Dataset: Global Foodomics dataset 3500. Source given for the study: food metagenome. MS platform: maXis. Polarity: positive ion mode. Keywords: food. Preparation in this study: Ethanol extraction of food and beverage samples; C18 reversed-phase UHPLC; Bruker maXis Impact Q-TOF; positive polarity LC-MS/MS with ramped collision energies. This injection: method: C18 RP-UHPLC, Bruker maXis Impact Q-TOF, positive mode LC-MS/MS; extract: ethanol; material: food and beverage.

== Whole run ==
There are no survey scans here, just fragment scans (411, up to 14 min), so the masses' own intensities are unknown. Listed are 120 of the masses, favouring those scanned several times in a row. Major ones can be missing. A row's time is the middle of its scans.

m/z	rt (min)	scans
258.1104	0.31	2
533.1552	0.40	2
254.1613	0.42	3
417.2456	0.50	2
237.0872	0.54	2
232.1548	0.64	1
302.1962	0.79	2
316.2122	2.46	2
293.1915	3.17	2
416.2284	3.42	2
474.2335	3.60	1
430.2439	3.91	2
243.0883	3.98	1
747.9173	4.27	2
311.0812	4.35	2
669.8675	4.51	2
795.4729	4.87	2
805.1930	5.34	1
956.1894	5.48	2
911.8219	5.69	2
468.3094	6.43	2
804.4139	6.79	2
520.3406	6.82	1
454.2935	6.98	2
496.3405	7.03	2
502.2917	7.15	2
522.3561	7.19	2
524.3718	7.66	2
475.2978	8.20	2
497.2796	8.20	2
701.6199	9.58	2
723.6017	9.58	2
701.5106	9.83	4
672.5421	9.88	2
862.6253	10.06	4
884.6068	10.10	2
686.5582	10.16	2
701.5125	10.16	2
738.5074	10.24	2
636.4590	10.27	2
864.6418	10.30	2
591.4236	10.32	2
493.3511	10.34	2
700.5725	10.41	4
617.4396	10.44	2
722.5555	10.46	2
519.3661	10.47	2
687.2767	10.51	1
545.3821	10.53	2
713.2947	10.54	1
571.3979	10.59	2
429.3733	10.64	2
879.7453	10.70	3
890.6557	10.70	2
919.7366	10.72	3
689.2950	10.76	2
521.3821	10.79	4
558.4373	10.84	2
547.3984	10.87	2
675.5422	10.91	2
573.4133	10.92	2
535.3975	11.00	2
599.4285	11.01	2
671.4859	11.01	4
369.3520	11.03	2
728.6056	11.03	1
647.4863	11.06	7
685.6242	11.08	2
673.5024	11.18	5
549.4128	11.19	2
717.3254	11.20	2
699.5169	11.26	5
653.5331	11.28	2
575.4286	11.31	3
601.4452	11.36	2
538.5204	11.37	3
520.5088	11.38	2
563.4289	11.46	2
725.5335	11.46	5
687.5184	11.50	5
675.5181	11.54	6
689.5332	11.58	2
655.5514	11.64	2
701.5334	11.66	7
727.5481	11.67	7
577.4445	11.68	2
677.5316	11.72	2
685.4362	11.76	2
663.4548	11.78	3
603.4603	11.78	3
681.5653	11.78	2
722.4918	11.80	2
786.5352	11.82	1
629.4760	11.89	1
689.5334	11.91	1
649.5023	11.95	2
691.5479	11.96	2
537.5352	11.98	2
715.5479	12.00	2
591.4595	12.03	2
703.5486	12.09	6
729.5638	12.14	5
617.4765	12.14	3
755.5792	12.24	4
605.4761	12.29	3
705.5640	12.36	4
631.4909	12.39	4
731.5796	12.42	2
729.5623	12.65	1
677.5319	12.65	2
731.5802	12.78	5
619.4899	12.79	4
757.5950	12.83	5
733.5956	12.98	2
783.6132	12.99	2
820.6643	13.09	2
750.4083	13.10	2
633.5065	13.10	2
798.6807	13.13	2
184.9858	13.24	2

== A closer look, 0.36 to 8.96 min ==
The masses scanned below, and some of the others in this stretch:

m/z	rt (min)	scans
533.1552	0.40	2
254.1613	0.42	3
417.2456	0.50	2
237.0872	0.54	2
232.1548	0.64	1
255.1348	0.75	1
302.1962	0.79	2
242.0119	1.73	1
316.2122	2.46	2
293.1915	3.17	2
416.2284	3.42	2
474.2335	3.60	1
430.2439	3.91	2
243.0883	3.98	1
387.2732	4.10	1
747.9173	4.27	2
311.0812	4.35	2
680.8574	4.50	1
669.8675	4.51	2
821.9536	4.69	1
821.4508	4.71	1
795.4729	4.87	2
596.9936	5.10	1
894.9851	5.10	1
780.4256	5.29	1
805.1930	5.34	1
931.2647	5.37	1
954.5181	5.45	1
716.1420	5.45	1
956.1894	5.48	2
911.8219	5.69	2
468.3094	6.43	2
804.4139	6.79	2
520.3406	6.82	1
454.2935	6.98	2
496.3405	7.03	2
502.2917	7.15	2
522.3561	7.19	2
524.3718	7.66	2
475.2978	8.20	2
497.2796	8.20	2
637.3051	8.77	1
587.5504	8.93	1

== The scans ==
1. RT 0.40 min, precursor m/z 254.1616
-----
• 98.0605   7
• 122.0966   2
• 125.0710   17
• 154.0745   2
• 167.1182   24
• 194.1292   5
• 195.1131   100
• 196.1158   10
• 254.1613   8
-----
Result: Peaks explained: 195.1131 C10H15N2O2+, 194.1292 C10H16N3O+, 167.1182 C9H15N2O+, 125.0710 C6H9N2O+, 98.0605 C5H8NO+. [M+H]+ of C11H19N5O2; a weak lead is Verpacamide A, NC(N)=NCCCC1NC(=O)C2CCCN2C1=O or something close to it. Confidence 0.68.

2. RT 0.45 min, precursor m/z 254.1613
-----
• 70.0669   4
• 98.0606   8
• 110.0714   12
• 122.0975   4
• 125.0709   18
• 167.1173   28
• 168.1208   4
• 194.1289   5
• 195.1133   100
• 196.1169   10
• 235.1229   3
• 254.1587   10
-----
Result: Fragments: 195.1133 C10H15N2O2+, 167.1173 C9H15N2O+, 125.0709 C6H9N2O+, 110.0714 C5H8N3+. [M+H]+ of C11H19N5O2; a weak lead is Verpacamide A, NC(N)=NCCCC1NC(=O)C2CCCN2C1=O or something close to it. Confidence 0.68. Likely class: Carboxylic acids and derivatives.

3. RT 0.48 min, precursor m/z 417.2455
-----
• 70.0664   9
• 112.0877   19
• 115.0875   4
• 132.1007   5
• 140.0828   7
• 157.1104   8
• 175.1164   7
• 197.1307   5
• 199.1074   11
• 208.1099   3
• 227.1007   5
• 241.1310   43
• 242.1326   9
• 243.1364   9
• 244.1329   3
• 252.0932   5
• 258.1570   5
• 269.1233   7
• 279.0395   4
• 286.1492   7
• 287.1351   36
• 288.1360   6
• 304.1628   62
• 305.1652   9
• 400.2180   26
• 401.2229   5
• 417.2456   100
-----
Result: Losses from the precursor: NH3 to 400.2180. Fragments: 304.1628 C11H22N5O5+, 287.1351 C11H19N4O5+, 258.1570 C10H20N5O3+, 199.1074 C9H15N2O3+, 140.0828 C6H10N3O+, 112.0877 C5H10N3+. [M+H]+ of C17H32N6O6; a weak lead is Arg-Glu-Ile, CCC(C)C(NC(=O)C(CCC(=O)O)NC(=O)C(N)CCCN=C(N)N)C(=O)O or something close to it. Confidence 0.51. Likely class: Polypeptides.
Chance of each structure for C17H32N6O6 [M+H]+:
  Arg-Glu-Ile, CCC(C)C(NC(=O)C(CCC(=O)O)NC(=O)C(N)CCCN=C(N)N)C(=O)O 0.16
  Arg-Glu-Leu, CC(C)CC(NC(=O)C(CCC(=O)O)NC(=O)C(N)CCCN=C(N)N)C(=O)O 0.10
  other 0.74

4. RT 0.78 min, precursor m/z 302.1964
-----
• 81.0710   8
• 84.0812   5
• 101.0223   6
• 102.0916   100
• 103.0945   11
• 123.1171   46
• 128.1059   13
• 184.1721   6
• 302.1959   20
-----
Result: Assigned ions: 123.1171 C9H15+, 102.0916 C5H12NO+, 84.0812 C5H10N+. Tentatively CC1(C)CC(OC(=O)CCC(=O)O)CC(C)(C)N1CCO (C15H27NO5, [M+H]+). Confidence 0.66.
Chance of each structure for C15H27NO5 [M+H]+:
  CC1(C)CC(OC(=O)CCC(=O)O)CC(C)(C)N1CCO 0.66
  CC1(C)CC(O)CC(C)(C)N1CCOC(=O)CCC(=O)O 0.05
  CCON1C(C)(C)CC(OC(=O)CCC(=O)O)CC1(C)C 0.04
  CC(O)N1C(C)(C)CC(OC(=O)CCC(=O)O)CC1(C)C 0.03
  other 0.22

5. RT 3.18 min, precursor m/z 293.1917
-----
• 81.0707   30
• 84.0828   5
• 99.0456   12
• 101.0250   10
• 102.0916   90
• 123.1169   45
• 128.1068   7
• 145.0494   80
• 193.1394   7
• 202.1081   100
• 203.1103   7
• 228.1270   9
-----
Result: By mass alone: 123.1169 C9H15+. No confident formula. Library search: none.

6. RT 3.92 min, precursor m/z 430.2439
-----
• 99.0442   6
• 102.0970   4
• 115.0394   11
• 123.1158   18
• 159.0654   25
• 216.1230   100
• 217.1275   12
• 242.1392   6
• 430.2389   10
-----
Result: Peaks explained: 216.1230 C10H18NO4+, 159.0654 C7H11O4+, 115.0394 C5H7O3+. [M+H]+ of C21H35NO8, probably COC(=O)CCC(=O)OCCN1C(C)(C)CC(OC(=O)CCC(=O)OC)CC1(C)C. Confidence 0.78.
Chance of each structure for C21H35NO8 [M+H]+:
  COC(=O)CCC(=O)OCCN1C(C)(C)CC(OC(=O)CCC(=O)OC)CC1(C)C 0.78
  other 0.22

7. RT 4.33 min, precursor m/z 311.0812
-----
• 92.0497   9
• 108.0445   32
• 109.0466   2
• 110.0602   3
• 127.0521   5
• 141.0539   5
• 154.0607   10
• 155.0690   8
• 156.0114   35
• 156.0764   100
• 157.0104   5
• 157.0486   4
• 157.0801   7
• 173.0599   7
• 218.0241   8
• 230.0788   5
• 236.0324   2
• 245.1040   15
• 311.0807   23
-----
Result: Peaks explained: 156.0764 C6H10N3O2+, 156.0114 C6H6NO2S+, 108.0445 C6H6NO+. [M+H]+ of C12H14N4O4S, probably Sulfadimethoxine, COc1cc(NS(=O)(=O)c2ccc(N)cc2)nc(OC)n1. Confidence 0.79.
Chance of each structure for C12H14N4O4S [M+H]+:
  Sulfadimethoxine, COc1cc(NS(=O)(=O)c2ccc(N)cc2)nc(OC)n1 0.79
  sulphamoprine, COc1cc(OC)nc(NS(=O)(=O)c2ccc(N)cc2)n1 0.09
  Sulfadoxine, COc1ncnc(NS(=O)(=O)c2ccc(N)cc2)c1OC 0.05
  other 0.07

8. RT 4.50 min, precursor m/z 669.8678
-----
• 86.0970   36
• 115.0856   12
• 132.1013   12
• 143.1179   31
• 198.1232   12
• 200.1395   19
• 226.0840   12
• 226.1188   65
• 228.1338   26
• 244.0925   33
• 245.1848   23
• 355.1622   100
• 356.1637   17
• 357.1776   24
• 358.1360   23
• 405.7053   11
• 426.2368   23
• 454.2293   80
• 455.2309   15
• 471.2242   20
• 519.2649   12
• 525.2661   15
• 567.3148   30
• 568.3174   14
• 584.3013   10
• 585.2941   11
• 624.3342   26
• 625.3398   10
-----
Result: By mass alone: 143.1179 C7H15N2O+, 86.0970 C5H12N+. Often a marker: 86.0970 (leucine or isoleucine immonium); isomers are possible. No confident formula. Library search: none.

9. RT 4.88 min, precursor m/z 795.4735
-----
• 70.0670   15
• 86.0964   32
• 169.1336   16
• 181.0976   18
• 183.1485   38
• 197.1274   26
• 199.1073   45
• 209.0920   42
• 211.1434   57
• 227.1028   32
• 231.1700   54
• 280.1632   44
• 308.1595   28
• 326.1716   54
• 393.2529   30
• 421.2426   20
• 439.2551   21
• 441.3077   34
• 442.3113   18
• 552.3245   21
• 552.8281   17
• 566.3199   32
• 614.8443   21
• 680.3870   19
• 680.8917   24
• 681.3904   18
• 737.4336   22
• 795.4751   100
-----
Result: By mass alone: 169.1336 C9H17N2O+, 86.0964 C5H12N+. Often a marker: 86.0964 (leucine or isoleucine immonium); isomers are possible. No confident formula. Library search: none.

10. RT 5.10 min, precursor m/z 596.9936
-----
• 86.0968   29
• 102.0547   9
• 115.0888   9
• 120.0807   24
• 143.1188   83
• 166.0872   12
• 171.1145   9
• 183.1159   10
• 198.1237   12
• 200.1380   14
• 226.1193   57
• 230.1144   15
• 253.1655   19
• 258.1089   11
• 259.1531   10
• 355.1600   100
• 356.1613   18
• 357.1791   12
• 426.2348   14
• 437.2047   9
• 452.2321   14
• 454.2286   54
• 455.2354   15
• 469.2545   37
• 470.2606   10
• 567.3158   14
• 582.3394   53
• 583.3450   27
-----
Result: By mass alone: 120.0807 C8H10N+, 102.0547 C4H8NO2+, 86.0968 C5H12N+. Often a marker: 120.0807 (phenylalanine immonium), 86.0968 (leucine or isoleucine immonium); isomers are possible. No confident formula. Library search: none.

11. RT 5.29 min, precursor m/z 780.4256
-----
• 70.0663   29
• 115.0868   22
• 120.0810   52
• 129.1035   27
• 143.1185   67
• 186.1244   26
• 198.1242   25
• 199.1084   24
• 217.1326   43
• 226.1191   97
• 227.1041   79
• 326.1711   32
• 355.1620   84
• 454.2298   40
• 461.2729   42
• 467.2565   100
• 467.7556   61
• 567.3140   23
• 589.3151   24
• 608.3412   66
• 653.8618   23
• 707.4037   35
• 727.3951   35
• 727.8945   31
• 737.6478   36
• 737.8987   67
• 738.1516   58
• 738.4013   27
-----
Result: By mass alone: 143.1185 C7H15N2O+, 120.0810 C8H10N+, 115.0868 C5H11N2O+. Often a marker: 120.0810 (phenylalanine immonium); isomers are possible. No confident formula. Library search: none.

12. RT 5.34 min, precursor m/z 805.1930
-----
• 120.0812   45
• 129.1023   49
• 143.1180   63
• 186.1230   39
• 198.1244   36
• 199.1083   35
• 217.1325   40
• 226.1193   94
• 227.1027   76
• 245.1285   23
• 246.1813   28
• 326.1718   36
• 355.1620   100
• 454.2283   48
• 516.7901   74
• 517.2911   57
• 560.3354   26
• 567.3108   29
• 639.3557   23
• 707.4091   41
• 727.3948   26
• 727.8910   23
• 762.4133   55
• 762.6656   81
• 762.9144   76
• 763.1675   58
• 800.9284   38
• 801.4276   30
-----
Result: By mass alone: 143.1180 C7H15N2O+, 129.1023 C6H13N2O+, 120.0812 C8H10N+. Often a marker: 120.0812 (phenylalanine immonium); isomers are possible. No confident formula. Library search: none.

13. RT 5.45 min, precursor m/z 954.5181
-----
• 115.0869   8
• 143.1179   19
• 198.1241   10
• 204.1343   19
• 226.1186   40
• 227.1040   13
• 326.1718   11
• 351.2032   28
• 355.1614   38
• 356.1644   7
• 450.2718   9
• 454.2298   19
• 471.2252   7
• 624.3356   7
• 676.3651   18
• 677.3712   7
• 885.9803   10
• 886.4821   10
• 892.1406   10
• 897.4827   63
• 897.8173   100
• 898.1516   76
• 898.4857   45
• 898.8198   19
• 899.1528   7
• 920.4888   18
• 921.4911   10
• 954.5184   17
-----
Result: By mass alone: 143.1179 C7H15N2O+, 115.0869 C5H11N2O+. No confident formula. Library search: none.

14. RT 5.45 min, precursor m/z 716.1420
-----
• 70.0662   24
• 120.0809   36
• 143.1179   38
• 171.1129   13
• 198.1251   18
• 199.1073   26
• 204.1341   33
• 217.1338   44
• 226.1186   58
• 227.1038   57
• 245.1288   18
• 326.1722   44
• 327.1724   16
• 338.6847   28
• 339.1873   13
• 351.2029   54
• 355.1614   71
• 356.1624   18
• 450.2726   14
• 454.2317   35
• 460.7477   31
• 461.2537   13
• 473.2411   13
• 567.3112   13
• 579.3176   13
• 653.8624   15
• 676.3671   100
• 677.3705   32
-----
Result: By mass alone: 171.1129 C8H15N2O2+, 143.1179 C7H15N2O+, 120.0809 C8H10N+. Often a marker: 120.0809 (phenylalanine immonium); isomers are possible. No confident formula. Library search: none.

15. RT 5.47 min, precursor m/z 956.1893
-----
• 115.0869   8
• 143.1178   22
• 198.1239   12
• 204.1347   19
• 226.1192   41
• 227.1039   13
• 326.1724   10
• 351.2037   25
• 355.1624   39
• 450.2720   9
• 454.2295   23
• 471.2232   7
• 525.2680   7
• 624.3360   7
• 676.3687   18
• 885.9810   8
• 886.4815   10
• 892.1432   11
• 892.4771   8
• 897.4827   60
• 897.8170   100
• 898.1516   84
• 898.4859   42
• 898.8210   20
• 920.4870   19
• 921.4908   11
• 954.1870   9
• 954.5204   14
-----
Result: By mass alone: 143.1178 C7H15N2O+, 115.0869 C5H11N2O+. No confident formula. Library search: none.

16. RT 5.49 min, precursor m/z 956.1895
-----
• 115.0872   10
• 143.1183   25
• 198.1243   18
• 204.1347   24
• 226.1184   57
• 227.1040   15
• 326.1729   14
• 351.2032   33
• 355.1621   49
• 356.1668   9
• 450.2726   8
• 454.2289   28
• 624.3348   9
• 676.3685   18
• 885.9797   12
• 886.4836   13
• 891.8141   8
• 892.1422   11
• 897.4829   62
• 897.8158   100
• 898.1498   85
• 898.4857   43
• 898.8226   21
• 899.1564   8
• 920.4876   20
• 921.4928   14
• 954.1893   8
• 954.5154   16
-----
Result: By mass alone: 143.1183 C7H15N2O+, 115.0872 C5H11N2O+. No confident formula. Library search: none.

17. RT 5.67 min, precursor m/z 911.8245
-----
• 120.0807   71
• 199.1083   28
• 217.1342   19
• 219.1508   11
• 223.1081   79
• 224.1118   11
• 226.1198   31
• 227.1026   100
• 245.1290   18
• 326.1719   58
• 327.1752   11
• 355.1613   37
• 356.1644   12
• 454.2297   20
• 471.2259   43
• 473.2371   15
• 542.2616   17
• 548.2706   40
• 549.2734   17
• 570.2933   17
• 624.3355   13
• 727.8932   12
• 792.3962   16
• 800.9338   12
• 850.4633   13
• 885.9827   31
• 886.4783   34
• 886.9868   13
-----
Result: By mass alone: 120.0807 C8H10N+. Often a marker: 120.0807 (phenylalanine immonium); isomers are possible. No confident formula. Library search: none.

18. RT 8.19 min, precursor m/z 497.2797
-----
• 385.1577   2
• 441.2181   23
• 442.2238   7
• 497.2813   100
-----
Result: Losses from the precursor: C4H8 to 441.2181. Tentatively bis(2,4-ditert-butylphenyl) hydrogen phosphate, CC(C)(C)c1ccc(OP(=O)(O)Oc2ccc(C(C)(C)C)cc2C(C)(C)C)c(C(C)(C)C)c1 (C28H43O4P, [M+Na]+). This ion alone may not settle the call. Confidence 0.54.

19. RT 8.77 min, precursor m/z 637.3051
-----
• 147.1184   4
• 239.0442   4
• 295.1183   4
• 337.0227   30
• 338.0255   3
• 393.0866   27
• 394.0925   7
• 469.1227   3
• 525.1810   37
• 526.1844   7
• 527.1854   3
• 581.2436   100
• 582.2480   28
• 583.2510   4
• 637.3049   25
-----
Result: Losses from the precursor: C4H8 to 581.2436. Best ion formula, uncertain: C33H51O8P2+. Confidence 0.58.
Chance of each structure for C33H50O8P2 [M+H]+:
  CC(C)(C)c1ccc(OP2(=O)OCC3(CO2)COP(=O)(Oc2ccc(C(C)(C)C)cc2C(C)(C)C)OC3)c(C(C)(C)C)c1 0.47
  other 0.53

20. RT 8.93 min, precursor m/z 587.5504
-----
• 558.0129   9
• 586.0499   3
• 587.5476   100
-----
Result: Composition C36H72N2NaO2+; not identified further. This ion alone may not settle the call.

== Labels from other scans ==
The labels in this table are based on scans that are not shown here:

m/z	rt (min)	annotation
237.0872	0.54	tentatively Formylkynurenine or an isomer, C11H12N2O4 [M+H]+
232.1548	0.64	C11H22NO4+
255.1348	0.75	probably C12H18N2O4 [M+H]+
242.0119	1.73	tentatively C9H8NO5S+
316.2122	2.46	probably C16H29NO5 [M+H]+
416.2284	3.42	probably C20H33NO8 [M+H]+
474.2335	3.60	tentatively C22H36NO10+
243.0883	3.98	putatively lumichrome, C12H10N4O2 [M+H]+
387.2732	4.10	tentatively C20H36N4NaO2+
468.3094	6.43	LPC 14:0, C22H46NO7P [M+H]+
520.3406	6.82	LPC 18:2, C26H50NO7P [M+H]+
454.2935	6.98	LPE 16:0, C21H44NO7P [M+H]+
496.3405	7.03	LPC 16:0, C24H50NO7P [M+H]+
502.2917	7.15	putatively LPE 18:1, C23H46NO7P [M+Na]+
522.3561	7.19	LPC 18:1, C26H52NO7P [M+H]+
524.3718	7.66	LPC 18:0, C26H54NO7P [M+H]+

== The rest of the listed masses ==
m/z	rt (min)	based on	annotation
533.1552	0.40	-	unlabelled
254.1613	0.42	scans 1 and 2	tentatively Verpacamide A or an isomer, C11H19N5O2 [M+H]+
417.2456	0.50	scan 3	tentatively Arg-Glu-Ile or an isomer, C17H32N6O6 [M+H]+
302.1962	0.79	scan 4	tentatively CC1(C)CC(OC(=O)CCC(=O)O)CC(C)(C)N1CCO, C15H27NO5 [M+H]+, usually a lab contaminant
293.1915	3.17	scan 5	unlabelled
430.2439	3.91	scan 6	likely COC(=O)CCC(=O)OCCN1C(C)(C)CC(OC(=O)CCC(=O)OC)CC1(C)C, C21H35NO8 [M+H]+, usually a lab contaminant
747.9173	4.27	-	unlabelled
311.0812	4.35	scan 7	likely Sulfadimethoxine, C12H14N4O4S [M+H]+, often an added standard
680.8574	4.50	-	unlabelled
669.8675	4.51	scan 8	unlabelled
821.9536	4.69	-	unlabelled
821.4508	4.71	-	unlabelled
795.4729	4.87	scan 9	unlabelled
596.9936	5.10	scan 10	unlabelled
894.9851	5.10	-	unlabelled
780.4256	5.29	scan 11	unlabelled
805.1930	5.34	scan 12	unlabelled
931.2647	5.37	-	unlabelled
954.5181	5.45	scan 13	unlabelled
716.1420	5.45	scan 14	unlabelled
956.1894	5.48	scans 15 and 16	unlabelled
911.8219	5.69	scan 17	unlabelled
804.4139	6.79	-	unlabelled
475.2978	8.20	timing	probably [M+H]+ of the molecule that gives 497.2796 (C28H43O4P), usually a lab contaminant
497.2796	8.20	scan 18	tentatively bis(2,4-ditert-butylphenyl) hydrogen phosphate, C28H43O4P [M+Na]+, usually a lab contaminant
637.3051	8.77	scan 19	tentatively C33H51O8P2+
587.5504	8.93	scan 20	probably C36H72N2NaO2+

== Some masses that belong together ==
- At 8.20 min, 2 masses probably come from one molecule, tentatively bis(2,4-ditert-butylphenyl) hydrogen phosphate (C28H43O4P), usually a lab contaminant: 497.2796 [M+Na]+ and 475.2978 [M+H]+.